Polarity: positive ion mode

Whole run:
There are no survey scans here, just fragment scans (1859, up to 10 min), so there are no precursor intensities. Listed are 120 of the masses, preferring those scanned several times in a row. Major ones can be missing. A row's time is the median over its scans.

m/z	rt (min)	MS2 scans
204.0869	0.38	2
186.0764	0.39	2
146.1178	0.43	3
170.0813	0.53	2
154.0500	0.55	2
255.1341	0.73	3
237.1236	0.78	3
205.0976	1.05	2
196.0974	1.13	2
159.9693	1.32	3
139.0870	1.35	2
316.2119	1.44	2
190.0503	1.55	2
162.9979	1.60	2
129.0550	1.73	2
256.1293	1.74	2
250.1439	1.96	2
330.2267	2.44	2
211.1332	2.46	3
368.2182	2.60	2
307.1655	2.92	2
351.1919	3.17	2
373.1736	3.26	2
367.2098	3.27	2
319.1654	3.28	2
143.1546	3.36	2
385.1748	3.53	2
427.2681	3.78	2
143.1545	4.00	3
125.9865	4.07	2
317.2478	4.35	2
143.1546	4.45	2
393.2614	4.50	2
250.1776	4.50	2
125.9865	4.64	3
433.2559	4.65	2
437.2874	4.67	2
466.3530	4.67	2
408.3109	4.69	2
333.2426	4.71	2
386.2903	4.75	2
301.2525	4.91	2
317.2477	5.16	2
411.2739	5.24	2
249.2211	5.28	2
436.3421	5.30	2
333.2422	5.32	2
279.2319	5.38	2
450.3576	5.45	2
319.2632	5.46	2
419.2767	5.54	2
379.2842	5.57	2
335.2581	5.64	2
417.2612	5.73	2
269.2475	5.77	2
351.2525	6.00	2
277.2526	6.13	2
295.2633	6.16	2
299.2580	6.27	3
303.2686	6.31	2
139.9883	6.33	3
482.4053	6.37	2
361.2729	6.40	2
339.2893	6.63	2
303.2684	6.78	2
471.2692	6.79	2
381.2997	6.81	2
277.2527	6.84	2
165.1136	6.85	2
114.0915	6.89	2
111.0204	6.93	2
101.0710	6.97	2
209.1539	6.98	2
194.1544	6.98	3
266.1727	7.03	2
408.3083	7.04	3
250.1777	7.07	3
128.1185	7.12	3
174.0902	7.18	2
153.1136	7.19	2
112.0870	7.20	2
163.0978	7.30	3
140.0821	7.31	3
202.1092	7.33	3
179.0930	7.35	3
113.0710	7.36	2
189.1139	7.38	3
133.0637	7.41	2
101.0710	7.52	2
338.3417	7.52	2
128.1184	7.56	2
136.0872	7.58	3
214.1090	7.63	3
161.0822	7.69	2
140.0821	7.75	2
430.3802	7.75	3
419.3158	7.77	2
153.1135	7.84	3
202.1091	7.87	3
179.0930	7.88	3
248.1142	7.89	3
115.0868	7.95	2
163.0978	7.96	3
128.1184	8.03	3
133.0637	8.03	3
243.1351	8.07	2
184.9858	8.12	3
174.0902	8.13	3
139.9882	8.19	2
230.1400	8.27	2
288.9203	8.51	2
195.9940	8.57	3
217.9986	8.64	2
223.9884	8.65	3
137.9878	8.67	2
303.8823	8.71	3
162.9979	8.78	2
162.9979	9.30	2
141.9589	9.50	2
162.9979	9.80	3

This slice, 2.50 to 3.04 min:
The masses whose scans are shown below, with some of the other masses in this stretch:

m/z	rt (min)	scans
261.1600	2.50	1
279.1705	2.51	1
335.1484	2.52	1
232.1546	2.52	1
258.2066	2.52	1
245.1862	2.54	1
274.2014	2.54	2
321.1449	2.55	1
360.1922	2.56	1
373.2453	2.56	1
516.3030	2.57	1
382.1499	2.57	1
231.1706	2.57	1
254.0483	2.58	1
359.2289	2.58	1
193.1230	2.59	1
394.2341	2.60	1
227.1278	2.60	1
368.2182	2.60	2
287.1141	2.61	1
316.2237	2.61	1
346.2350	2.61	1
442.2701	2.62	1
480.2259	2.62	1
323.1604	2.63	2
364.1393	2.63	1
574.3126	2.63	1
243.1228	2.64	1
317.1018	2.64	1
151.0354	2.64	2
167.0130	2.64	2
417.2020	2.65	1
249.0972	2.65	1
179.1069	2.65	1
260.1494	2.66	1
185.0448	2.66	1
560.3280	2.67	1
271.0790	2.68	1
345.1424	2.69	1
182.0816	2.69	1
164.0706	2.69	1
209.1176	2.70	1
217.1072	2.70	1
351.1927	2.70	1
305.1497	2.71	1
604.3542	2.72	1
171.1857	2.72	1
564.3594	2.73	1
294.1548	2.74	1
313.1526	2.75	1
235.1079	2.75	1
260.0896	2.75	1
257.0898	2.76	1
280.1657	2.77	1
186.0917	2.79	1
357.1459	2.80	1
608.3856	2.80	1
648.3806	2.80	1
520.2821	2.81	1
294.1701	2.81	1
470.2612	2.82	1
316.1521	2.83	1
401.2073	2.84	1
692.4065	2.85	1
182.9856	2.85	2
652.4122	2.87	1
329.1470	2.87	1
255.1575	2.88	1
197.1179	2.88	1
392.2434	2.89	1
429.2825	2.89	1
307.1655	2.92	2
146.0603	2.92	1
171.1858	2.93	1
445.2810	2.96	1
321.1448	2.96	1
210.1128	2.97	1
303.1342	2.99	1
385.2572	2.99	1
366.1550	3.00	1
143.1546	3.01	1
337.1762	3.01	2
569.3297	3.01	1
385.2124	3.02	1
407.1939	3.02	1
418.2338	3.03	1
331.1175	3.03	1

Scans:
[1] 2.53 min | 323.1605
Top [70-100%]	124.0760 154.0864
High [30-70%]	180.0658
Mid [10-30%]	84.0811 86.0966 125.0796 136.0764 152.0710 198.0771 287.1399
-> Ion formula probably C16H23N2O5+.
Possible structures for C16H22N2O5 [M+H]+ (probability): 7% COc1ccc(NC(=O)C(=O)NCC(C)(O)C2CC2)c(OC)c1 | 6% COc1ccc(NC(=O)C(=O)NCC2(O)CCCC2)c(OC)c1 | 4% COc1ccc(OC)c(NC(=O)C(=O)NCC(C)(O)C2CC2)c1 | 4% COc1ccc(OC)c(NC(=O)C(=O)NCC2(O)CCCC2)c1 | 79% none of these
Peak formulas, by exact mass: 287.1399: C16H19N2O3+ (loss of 2 H2O) | 198.0771: C9H12NO4+ | 180.0658: C9H10NO3+ | 154.0864: C8H12NO2+ | 152.0710: C8H10NO2+ | 136.0764: C8H10NO+ | 124.0760: C7H10NO+ | 86.0966: C5H12N+ | 84.0811: C5H10N+

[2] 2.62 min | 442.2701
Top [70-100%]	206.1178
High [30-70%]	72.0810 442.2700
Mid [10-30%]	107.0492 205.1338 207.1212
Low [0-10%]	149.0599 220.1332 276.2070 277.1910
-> Ion C25H36N3O4+, likely [M+H]+ of C25H35N3O4; structure open. Likely class: Phenols.
Possible structures for C25H35N3O4 [M+H]+ (probability): 17% NCCCCN(CCCNC(=O)CCc1ccc(O)cc1)C(=O)CCc1ccc(O)cc1 (in silico) | 3% O=C(CCc1ccc(O)cc1)NCCCCNCCCNC(=O)CCc1ccc(O)cc1 (in silico) | 80% none of these
Peak formulas, by exact mass: 442.2700: C25H36N3O4+ (precursor) | 277.1910: C16H25N2O2+ | 276.2070: C16H26N3O+ | 220.1332: C13H18NO2+ | 206.1178: C12H16NO2+ | 205.1338: C12H17N2O+ | 149.0599: C9H9O2+ | 107.0492: C7H7O+ | 72.0810: C4H10N+

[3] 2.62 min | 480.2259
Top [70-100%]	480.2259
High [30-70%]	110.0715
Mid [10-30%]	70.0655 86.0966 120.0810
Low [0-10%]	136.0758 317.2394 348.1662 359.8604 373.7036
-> Elutes with scan 2, and together they fit one molecule, C25H35N3O4, as [M+H]+ there and [M+K]+ here. So this ion is probably C25H35KN3O4+.
Peak formulas, by exact mass: 480.2259: C25H35KN3O4+ (precursor) | 136.0758: C8H10NO+ | 120.0810: C8H10N+ | 110.0715: C5H8N3+ | 86.0966: C5H12N+ | 70.0655: C4H8N+

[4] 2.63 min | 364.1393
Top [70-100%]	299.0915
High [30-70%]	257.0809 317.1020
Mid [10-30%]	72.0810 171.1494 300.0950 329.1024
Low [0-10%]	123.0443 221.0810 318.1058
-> The ion is C18H22NO7+.
Peak formulas, by exact mass: 329.1024: C18H17O6+ (loss of H2O + NH3) | 317.1020: C17H17O6+ (loss of CH5NO) | 299.0915: C17H15O5+ | 257.0809: C15H13O4+ | 221.0810: C12H13O4+ | 123.0443: C7H7O2+

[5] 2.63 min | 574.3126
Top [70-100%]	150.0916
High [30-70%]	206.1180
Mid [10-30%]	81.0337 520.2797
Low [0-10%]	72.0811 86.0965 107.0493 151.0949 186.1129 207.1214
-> Ranked ion formulas (unconfirmed): C30H44N3O8+, score 0.59. Assuming C30H44N3O8+: fragments: 520.2797 C30H38N3O5+, 206.1180 C12H16NO2+, 186.1129 C9H16NO3+, 150.0916 C9H12NO+, 107.0493 C7H7O+, 86.0965 C5H12N+, 81.0337 C5H5O+, 72.0811 C4H10N+.

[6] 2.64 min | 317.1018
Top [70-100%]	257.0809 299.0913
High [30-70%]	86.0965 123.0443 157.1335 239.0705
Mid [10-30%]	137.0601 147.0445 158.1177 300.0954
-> Mass differences fit H2O to 299.0913, C2H4O2 to 257.0809. Small ions: 158.1177 C8H16NO2+, 157.1335 C8H17N2O+, 137.0601 C8H9O2+, 123.0443 C7H7O2+, 86.0965 C5H12N+. Commonly read as 86.0965 (leucine or isoleucine immonium), though other structures fit.

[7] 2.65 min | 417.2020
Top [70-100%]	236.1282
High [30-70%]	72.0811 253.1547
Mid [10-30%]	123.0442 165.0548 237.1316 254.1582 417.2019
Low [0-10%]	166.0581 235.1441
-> Ion C22H29N2O6+, likely [M+H]+ of C22H28N2O6; structure open. Likely class: Phenols.
Possible structures for C22H28N2O6 [M+H]+ (probability): 20% O=C(CCc1ccc(O)c(O)c1)NCCCCNC(=O)CCc1ccc(O)c(O)c1 (in silico) | 4% O=C(CCc1ccc(O)cc1O)NCCCCNC(=O)CCc1ccc(O)cc1O | 76% none of these
Peak formulas, by exact mass: 417.2019: C22H29N2O6+ (precursor) | 253.1547: C13H21N2O3+ | 236.1282: C13H18NO3+ | 165.0548: C9H9O3+ | 123.0442: C7H7O2+ | 72.0811: C4H10N+

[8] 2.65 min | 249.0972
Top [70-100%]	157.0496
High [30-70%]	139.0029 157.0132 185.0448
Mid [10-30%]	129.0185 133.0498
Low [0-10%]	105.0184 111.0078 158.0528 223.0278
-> Ion C10H17O7+, likely [M+H]+ of C10H16O7; structure open. Likely class: Carboxylic acids and derivatives.
Peak formulas, by exact mass: 185.0448: C8H9O5+ | 157.0496: C7H9O4+ (loss of C3H8O3) | 133.0498: C5H9O4+ | 129.0185: C5H5O4+ | 111.0078: C5H3O3+ | 105.0184: C3H5O4+

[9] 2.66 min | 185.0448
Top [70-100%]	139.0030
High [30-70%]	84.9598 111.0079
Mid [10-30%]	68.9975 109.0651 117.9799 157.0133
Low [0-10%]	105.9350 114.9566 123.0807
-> Ion formula probably C8H9O5+.
Possible structures for C8H8O5 [M+H]+ (probability): 4% ethyl 4,6-dioxopyran-2-carboxylate, CCOC(=O)C1=CC(=O)CC(=O)O1 | 4% ethyl (2E)-2-(4-hydroxy-5-oxofuran-2-ylidene)acetate, CCOC(=O)C=C1C=C(O)C(=O)O1 | 3% ethyl 2-(2,5-dioxofuran-3-yl)acetate, CCOC(=O)CC1=CC(=O)OC1=O | 89% none of these
Peak formulas, by exact mass: 157.0133: C6H5O5+ (loss of C2H4) | 111.0079: C5H3O3+ (loss of C3H6O2) | 68.9975: C3HO2+

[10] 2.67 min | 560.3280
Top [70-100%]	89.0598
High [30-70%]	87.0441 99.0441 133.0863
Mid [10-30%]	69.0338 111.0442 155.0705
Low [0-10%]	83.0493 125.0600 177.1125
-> Ion C24H50NO13+, likely [M+NH4]+ of C24H46O13; structure open.
Peak formulas, by exact mass: 177.1125: C8H17O4+ | 155.0705: C8H11O3+ | 133.0863: C6H13O3+ | 125.0600: C7H9O2+ | 111.0442: C6H7O2+ | 99.0441: C5H7O2+ | 89.0598: C4H9O2+ | 87.0441: C4H7O2+ | 83.0493: C5H7O+ | 69.0338: C4H5O+

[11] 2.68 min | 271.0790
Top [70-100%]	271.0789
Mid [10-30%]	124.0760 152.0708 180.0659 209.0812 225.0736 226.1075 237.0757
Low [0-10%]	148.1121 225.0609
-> Appears at about the same time as scan 8, and together they fit one molecule, C10H16O7, as [M+H]+ there and [M+Na]+ here. Going by this scan only: Mass differences fit CH2O2 to 225.0736. Small ions: 152.0708 C8H10NO2+, 124.0760 C7H10NO+.

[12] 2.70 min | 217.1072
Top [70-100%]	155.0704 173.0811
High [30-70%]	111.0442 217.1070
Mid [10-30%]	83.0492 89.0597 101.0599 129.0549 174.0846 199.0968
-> The ion is C10H17O5+.
Peak formulas, by exact mass: 217.1070: C10H17O5+ (precursor) | 199.0968: C10H15O4+ (loss of H2O) | 173.0811: C8H13O4+ (loss of C2H4O) | 155.0704: C8H11O3+ (loss of C2H6O2) | 129.0549: C6H9O3+ (loss of C4H8O2) | 111.0442: C6H7O2+ | 101.0599: C5H9O2+ | 89.0597: C4H9O2+ | 83.0492: C5H7O+

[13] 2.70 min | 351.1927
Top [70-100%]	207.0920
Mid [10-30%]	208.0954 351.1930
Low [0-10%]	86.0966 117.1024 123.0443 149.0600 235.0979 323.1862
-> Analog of Pratosartan (CCCc1nc2c(n1Cc1ccc(-c3ccccc3-c3nn[nH]n3)cc1)C(=O)CCCC2); mass difference -76.0313, -C6H4. (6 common, 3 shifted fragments) Formula C19H22N6O, [M+H]+. Treat the relationship as a lead only.
Peak formulas, by exact mass: 351.1930: C19H23N6O+ (precursor) | 235.0979: C14H11N4+ | 207.0920: C14H11N2+ | 117.1024: C5H13N2O+

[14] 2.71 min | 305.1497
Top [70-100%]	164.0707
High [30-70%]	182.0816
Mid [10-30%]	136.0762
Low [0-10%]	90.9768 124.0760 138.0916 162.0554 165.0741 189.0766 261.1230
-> The ion is C16H21N2O4+.
Peak formulas, by exact mass: 182.0816: C9H12NO3+ | 164.0707: C9H10NO2+ | 162.0554: C9H8NO2+ | 138.0916: C8H12NO+ | 136.0762: C8H10NO+ | 124.0760: C7H10NO+

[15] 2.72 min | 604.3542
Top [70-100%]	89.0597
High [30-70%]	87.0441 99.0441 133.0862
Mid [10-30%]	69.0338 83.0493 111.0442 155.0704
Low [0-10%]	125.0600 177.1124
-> Ion C26H54NO14+, likely [M+NH4]+ of C26H50O14; structure open.
Peak formulas, by exact mass: 177.1124: C8H17O4+ | 155.0704: C8H11O3+ | 133.0862: C6H13O3+ | 125.0600: C7H9O2+ | 111.0442: C6H7O2+ | 99.0441: C5H7O2+ | 89.0597: C4H9O2+ | 87.0441: C4H7O2+ | 83.0493: C5H7O+ | 69.0338: C4H5O+

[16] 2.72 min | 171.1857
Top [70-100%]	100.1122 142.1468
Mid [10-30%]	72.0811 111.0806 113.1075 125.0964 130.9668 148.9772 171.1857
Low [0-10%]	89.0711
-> Ion C10H23N2+, likely [M+H]+ of C10H22N2; structure open.
Possible structures for C10H22N2 [M+H]+ (probability): 15% N,N,N',N'-tetraethylethene-1,2-diamine, CCN(C=CN(CC)CC)CC | 85% none of these
Peak formulas, by exact mass: 171.1857: C10H23N2+ (precursor) | 113.1075: C6H13N2+ (loss of C4H10) | 100.1122: C6H14N+ (loss of C4H9N) | 72.0811: C4H10N+ (loss of C6H13N)

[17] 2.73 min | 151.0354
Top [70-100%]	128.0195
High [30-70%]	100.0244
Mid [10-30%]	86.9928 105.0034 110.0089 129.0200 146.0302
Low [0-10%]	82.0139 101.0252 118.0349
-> Likely magnesium adduct ion: MgC5H7N2O2+.

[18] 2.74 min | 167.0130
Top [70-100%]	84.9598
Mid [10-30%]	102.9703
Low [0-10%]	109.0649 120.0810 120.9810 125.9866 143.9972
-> Reads as inorganic or metal-containing ion.

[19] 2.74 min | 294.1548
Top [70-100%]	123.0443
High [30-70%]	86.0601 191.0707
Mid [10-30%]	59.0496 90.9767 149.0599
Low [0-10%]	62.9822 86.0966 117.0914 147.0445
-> Ion formula probably C12H24NO7+.
Peak formulas, by exact mass: 191.0707: C11H11O3+ | 149.0599: C9H9O2+ | 147.0445: C9H7O2+ | 123.0443: C7H7O2+ | 117.0914: C6H13O2+ | 86.0966: C5H12N+ | 86.0601: C4H8NO+ | 59.0496: C3H7O+

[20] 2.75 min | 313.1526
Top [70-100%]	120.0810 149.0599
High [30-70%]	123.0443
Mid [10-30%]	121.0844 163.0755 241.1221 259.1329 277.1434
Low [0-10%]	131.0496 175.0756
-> Ion C18H21N2O3+, likely [M+H]+ of C18H20N2O3; structure open.
Peak formulas, by exact mass: 259.1329: C16H19O3+ (loss of C2H2N2) | 241.1221: C16H17O2+ (loss of C2H4N2O) | 175.0756: C11H11O2+ | 163.0755: C10H11O2+ | 149.0599: C9H9O2+ | 131.0496: C9H7O+ | 123.0443: C7H7O2+ | 120.0810: C8H10N+

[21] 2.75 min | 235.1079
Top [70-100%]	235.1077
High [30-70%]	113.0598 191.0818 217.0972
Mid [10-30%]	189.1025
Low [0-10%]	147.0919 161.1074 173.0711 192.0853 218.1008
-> The ion is C12H15N2O3+.
Peak formulas, by exact mass: 235.1077: C12H15N2O3+ (precursor) | 217.0972: C12H13N2O2+ (loss of H2O) | 191.0818: C10H11N2O2+ (loss of C2H4O) | 189.1025: C11H13N2O+ (loss of CH2O2) | 147.0919: C9H11N2+ (loss of C3H4O3) | 113.0598: C6H9O2+

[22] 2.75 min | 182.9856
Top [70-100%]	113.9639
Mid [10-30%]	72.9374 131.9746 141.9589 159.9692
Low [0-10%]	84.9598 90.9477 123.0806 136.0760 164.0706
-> Reads as inorganic or metal-containing ion.

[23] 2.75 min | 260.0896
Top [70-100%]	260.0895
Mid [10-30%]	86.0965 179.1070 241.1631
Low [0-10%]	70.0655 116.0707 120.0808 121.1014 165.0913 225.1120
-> Ion C12H15NNaO4+, likely [M+Na]+ of C12H15NO4; structure open. Another ion of the same compound would help confirm this.
Peak formulas, by exact mass: 260.0895: C12H15NNaO4+ (precursor) | 179.1070: C11H15O2+ (loss of CNNaO2) | 165.0913: C10H13O2+ (loss of C2H2NNaO2) | 121.1014: C9H13+ | 120.0808: C8H10N+ | 116.0707: C5H10NO2+ | 86.0965: C5H12N+ | 70.0655: C4H8N+

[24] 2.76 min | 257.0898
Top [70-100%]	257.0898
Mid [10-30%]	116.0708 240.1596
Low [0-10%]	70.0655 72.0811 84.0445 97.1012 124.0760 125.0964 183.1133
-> The ion is C12H14N2NaO3+. Another ion of the same compound would help confirm this.
Peak formulas, by exact mass: 257.0898: C12H14N2NaO3+ (precursor) | 125.0964: C8H13O+ | 124.0760: C7H10NO+ | 116.0708: C5H10NO2+ | 84.0445: C4H6NO+ | 72.0811: C4H10N+ | 70.0655: C4H8N+

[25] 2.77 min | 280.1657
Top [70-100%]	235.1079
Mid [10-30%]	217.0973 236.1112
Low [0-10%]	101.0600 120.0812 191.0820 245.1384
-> Ion formula probably C14H22N3O3+.
Peak formulas, by exact mass: 235.1079: C12H15N2O3+ (loss of C2H7N) | 217.0973: C12H13N2O2+ | 191.0820: C10H11N2O2+ (loss of C4H11NO)

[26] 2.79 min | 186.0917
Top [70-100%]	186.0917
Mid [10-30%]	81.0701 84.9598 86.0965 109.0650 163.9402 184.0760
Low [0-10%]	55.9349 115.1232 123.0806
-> Not annotated.

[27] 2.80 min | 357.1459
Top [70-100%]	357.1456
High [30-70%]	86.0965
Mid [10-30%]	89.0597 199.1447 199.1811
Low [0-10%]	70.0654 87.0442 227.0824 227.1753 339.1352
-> Mass differences fit H2O to 339.1352. Small ions: 89.0597 C4H9O2+, 87.0442 C4H7O2+, 86.0965 C5H12N+, 70.0654 C4H8N+. Commonly read as 89.0597 (polyethylene glycol unit), 86.0965 (leucine or isoleucine immonium), 70.0654 (proline immonium), though other structures fit. Ranked ion formulas (unconfirmed): C14H26N2NaO5S+, score 0.17.

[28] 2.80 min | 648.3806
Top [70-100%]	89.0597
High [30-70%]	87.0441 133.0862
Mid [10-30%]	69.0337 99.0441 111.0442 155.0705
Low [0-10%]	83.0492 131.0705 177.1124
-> Ion C28H58NO15+, likely [M+NH4]+ of C28H54O15; structure open.
Possible structures for C28H54O15 [M+NH4]+ (probability): 14% OCCOCCOCCOCCOCCOCCOC1COC2C(OCCOCCOCCOCCOCCO)COC12 (in silico) | 86% none of these
Peak formulas, by exact mass: 177.1124: C8H17O4+ | 155.0705: C8H11O3+ | 133.0862: C6H13O3+ | 131.0705: C6H11O3+ | 111.0442: C6H7O2+ | 99.0441: C5H7O2+ | 89.0597: C4H9O2+ | 87.0441: C4H7O2+ | 83.0492: C5H7O+ | 69.0337: C4H5O+

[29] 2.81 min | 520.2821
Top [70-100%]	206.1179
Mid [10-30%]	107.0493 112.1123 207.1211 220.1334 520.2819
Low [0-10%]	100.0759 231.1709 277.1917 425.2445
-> Small ions: 112.1123 C7H14N+, 107.0493 C7H7O+, 100.0759 C5H10NO+.

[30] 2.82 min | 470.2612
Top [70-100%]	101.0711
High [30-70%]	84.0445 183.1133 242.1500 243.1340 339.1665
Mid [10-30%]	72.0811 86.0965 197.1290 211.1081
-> Ion C21H36N5O7+, likely [M+H]+ of C21H35N5O7; structure open. Likely class: Polypeptides.
Peak formulas, by exact mass: 339.1665: C15H23N4O5+ | 243.1340: C11H19N2O4+ | 242.1500: C11H20N3O3+ | 211.1081: C10H15N2O3+ | 197.1290: C10H17N2O2+ | 183.1133: C9H15N2O2+ | 101.0711: C4H9N2O+ | 86.0965: C5H12N+ | 84.0445: C4H6NO+ | 72.0811: C4H10N+

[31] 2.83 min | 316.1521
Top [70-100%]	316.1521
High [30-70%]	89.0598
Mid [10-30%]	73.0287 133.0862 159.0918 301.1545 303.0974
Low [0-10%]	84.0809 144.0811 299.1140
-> [M+Na]+ of C16H23NO4; best candidate, uncertain: O=C(CCCCc1ccc(O)c(O)c1)N1CCC(O)CC1. Another ion of the same compound would help confirm this.
Peak formulas, by exact mass: 316.1521: C16H23NNaO4+ (precursor) | 144.0811: C10H10N+ | 84.0809: C5H10N+ | 73.0287: C3H5O2+

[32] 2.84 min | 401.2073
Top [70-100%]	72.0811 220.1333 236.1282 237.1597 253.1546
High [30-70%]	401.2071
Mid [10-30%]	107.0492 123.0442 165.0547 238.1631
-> Ion C22H29N2O5+, likely [M+H]+ of C22H28N2O5; structure open. Likely class: Phenols.
Possible structures for C22H28N2O5 [M+H]+ (probability): 21% O=C(CCc1ccc(O)cc1)NCCCCNC(=O)CCc1ccc(O)c(O)c1 (in silico) | 79% none of these
Peak formulas, by exact mass: 401.2071: C22H29N2O5+ (precursor) | 253.1546: C13H21N2O3+ | 237.1597: C13H21N2O2+ | 236.1282: C13H18NO3+ | 220.1333: C13H18NO2+ | 165.0547: C9H9O3+ | 123.0442: C7H7O2+ | 107.0492: C7H7O+ | 72.0811: C4H10N+

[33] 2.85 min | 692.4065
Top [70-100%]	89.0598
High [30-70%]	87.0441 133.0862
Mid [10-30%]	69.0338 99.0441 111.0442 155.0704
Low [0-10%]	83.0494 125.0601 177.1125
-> Ion C30H62NO16+, likely [M+NH4]+ of C30H58O16; structure open.
Peak formulas, by exact mass: 177.1125: C8H17O4+ | 155.0704: C8H11O3+ | 133.0862: C6H13O3+ | 125.0601: C7H9O2+ | 111.0442: C6H7O2+ | 99.0441: C5H7O2+ | 89.0598: C4H9O2+ | 87.0441: C4H7O2+ | 83.0494: C5H7O+ | 69.0338: C4H5O+

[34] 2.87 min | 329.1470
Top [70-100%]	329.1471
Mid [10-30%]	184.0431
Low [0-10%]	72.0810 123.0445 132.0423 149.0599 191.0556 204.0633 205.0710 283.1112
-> The ion is C16H22N2NaO4+. A better scan would help confirm this.

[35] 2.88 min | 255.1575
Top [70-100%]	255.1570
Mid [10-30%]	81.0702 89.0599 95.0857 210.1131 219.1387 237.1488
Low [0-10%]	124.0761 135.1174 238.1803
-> Small ions: 95.0857 C7H11+, 89.0599 C4H9O2+, 81.0702 C6H9+. Commonly read as 89.0599 (polyethylene glycol unit), though other structures fit.

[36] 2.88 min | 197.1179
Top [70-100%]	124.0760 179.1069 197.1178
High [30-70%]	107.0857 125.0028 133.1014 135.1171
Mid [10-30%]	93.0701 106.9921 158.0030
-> [M+H]+ of C11H16O3; probably Loliolide, CC1(C)CC(O)CC2(C)OC(=O)C=C12 or a near isomer.
Possible structures for C11H16O3 [M+H]+ (probability): 47% Loliolide, CC1(C)CC(O)CC2(C)OC(=O)C=C12 | 5% CCC=CC1=C(CC(C)O)C(=O)OC1 (in silico) | 4% CC(C)(O)C1C2CC3OC(=O)C1C3C2 | 44% none of these
Peak formulas, by exact mass: 197.1178: C11H17O3+ (precursor) | 179.1069: C11H15O2+ (loss of H2O) | 135.1171: C10H15+ (loss of CH2O3) | 133.1014: C10H13+ (loss of CH2O2 + H2O) | 107.0857: C8H11+ (loss of C3H6O3) | 93.0701: C7H9+

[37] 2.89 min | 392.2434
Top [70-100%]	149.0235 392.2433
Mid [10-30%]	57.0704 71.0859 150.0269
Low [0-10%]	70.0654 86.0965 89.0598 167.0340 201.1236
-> Ion formula probably C22H34NO5+. Another ion of the same compound would help confirm this.
Peak formulas, by exact mass: 392.2433: C22H34NO5+ (precursor) | 167.0340: C8H7O4+ | 149.0235: C8H5O3+ | 71.0859: C5H11+ | 57.0704: C4H9+

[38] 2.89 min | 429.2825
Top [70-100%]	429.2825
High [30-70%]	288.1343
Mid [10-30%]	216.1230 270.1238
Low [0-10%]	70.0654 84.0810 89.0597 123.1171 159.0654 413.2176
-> Small ions: 159.0654 C7H11O4+, 123.1171 C9H15+, 89.0597 C4H9O2+, 84.0810 C5H10N+, 70.0654 C4H8N+. Commonly read as 89.0597 (polyethylene glycol unit), 70.0654 (proline immonium), though other structures fit.

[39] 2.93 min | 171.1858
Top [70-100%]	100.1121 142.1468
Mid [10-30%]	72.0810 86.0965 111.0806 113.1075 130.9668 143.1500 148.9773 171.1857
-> Ion C10H23N2+, likely [M+H]+ of C10H22N2; structure open.
Possible structures for C10H22N2 [M+H]+ (probability): 15% N,N,N',N'-tetraethylethene-1,2-diamine, CCN(C=CN(CC)CC)CC | 85% none of these
Peak formulas, by exact mass: 171.1857: C10H23N2+ (precursor) | 113.1075: C6H13N2+ (loss of C4H10) | 100.1121: C6H14N+ (loss of C4H9N) | 86.0965: C5H12N+ (loss of C5H11N) | 72.0810: C4H10N+ (loss of C6H13N)

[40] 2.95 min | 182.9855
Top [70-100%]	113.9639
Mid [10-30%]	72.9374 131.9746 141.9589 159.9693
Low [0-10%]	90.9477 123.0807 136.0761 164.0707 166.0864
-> Reads as inorganic or metal-containing ion.

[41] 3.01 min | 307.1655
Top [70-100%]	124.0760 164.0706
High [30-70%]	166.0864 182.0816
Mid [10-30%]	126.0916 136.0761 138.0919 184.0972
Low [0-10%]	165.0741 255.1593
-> Ion formula probably C16H23N2O4+. A better scan would help confirm this.
Peak formulas, by exact mass: 184.0972: C9H14NO3+ | 182.0816: C9H12NO3+ | 166.0864: C9H12NO2+ | 164.0706: C9H10NO2+ | 138.0919: C8H12NO+ | 136.0761: C8H10NO+ | 126.0916: C7H12NO+ | 124.0760: C7H10NO+

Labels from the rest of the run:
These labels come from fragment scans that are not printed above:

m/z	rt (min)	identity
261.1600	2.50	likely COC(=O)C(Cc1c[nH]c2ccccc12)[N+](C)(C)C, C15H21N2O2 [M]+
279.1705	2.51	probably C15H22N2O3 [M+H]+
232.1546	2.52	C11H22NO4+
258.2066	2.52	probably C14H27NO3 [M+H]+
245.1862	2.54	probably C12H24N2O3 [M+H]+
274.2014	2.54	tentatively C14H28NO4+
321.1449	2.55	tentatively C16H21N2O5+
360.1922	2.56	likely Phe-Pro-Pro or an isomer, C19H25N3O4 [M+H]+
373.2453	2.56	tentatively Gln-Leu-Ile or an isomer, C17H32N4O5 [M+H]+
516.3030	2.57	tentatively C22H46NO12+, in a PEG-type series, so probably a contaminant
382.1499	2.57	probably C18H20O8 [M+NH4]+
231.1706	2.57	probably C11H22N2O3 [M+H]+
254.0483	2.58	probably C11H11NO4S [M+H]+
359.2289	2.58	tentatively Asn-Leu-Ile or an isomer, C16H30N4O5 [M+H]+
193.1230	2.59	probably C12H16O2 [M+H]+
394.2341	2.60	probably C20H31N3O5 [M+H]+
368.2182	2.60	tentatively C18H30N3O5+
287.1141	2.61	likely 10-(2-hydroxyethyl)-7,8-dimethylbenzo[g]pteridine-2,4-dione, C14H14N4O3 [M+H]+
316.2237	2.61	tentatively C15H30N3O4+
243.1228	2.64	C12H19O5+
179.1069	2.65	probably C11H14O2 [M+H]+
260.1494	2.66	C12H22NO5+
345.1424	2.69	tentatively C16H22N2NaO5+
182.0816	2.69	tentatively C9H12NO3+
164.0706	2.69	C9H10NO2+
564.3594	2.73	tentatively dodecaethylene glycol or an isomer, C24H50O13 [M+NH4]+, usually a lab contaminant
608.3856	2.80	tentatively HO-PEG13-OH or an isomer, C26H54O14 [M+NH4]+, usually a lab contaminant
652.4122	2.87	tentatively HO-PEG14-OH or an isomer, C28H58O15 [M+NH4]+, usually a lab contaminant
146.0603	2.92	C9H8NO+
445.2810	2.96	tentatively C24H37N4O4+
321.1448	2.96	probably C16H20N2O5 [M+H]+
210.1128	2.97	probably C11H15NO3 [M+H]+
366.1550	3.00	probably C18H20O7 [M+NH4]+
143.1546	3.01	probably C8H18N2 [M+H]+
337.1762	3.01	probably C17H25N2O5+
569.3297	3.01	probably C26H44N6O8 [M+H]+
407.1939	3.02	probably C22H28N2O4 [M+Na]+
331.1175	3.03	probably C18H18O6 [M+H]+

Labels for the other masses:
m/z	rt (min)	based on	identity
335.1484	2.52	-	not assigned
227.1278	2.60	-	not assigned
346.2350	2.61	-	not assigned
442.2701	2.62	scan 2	probably C25H35N3O4 [M+H]+
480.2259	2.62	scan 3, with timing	probably [M+K]+ of the molecule that gives 442.2701 (C25H35N3O4)
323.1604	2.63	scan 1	tentatively C16H23N2O5+
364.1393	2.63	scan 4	C18H22NO7+
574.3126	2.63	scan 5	not assigned
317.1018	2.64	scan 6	not assigned
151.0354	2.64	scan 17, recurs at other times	probably a magnesium adduct ion (perhaps background, or a peak's tail)
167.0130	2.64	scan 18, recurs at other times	probably an inorganic or metal-containing ion (perhaps background, or a peak's tail)
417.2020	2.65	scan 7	probably C22H28N2O6 [M+H]+
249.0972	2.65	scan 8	probably C10H16O7 [M+H]+
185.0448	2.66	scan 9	tentatively C8H9O5+
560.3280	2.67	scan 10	probably C24H46O13 [M+NH4]+, in a PEG-type series, so probably a contaminant
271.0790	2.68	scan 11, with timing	probably [M+Na]+ of the molecule that gives 249.0972 (C10H16O7)
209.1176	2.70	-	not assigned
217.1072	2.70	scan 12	C10H17O5+
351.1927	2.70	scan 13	probably C19H22N6O [M+H]+
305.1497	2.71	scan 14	C16H21N2O4+
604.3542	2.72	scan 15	probably C26H50O14 [M+NH4]+, in a PEG-type series, so probably a contaminant
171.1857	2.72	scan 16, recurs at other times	probably C10H22N2 [M+H]+ (perhaps background, or a peak's tail)
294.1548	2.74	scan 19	tentatively C12H24NO7+
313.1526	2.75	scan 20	probably C18H20N2O3 [M+H]+
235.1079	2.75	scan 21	C12H15N2O3+
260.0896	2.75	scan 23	probably C12H15NO4 [M+Na]+
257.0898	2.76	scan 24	probably C12H14N2NaO3+
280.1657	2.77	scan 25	tentatively C14H22N3O3+
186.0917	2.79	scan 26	not assigned
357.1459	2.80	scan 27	not assigned
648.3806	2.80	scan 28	probably C28H54O15 [M+NH4]+, in a PEG-type series, so probably a contaminant
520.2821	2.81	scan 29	not assigned
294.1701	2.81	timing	probably [M+H]+ of the molecule that gives 316.1521 (tentatively O=C(CCCCc1ccc(O)c(O)c1)N1CCC(O)CC1)
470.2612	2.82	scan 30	probably C21H35N5O7 [M+H]+
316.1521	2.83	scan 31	tentatively O=C(CCCCc1ccc(O)c(O)c1)N1CCC(O)CC1, C16H23NO4 [M+Na]+
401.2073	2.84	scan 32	probably C22H28N2O5 [M+H]+
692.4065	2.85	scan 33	probably C30H58O16 [M+NH4]+, in a PEG-type series, so probably a contaminant
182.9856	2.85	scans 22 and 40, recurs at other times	probably an inorganic or metal-containing ion (perhaps background, or a peak's tail)
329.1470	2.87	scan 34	probably C16H22N2NaO4+
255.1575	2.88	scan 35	not assigned
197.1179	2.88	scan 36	likely Loliolide or an isomer, C11H16O3 [M+H]+
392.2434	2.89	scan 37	tentatively C22H34NO5+
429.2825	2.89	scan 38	not assigned
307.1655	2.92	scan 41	tentatively C16H23N2O4+
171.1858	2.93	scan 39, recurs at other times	probably C10H22N2 [M+H]+ (perhaps background, or a peak's tail)
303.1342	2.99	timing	probably [M+H-H2O]+ of the molecule that gives 321.1448 (C16H20N2O5)
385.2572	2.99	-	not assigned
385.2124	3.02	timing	probably [M+H]+ of the molecule that gives 407.1939 (C22H28N2O4)
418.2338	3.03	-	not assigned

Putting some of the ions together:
- At 2.62 min, 2 masses probably come from one molecule, C25H35N3O4: 442.2701 [M+H]+ and 480.2259 [M+K]+.
- At 2.65 min, 2 masses probably come from one molecule, C10H16O7: 249.0972 [M+H]+ and 271.0790 [M+Na]+.
- At 2.83 min, 2 masses probably come from one molecule, tentatively O=C(CCCCc1ccc(O)c(O)c1)N1CCC(O)CC1 (C16H23NO4): 316.1521 [M+Na]+ and 294.1701 [M+H]+.
- At 2.96 min, 2 masses probably come from one molecule, C16H20N2O5: 321.1448 [M+H]+ and 303.1342 [M+H-H2O]+.
- At 3.02 min, 2 masses probably come from one molecule, C22H28N2O4: 407.1939 [M+Na]+ and 385.2124 [M+H]+.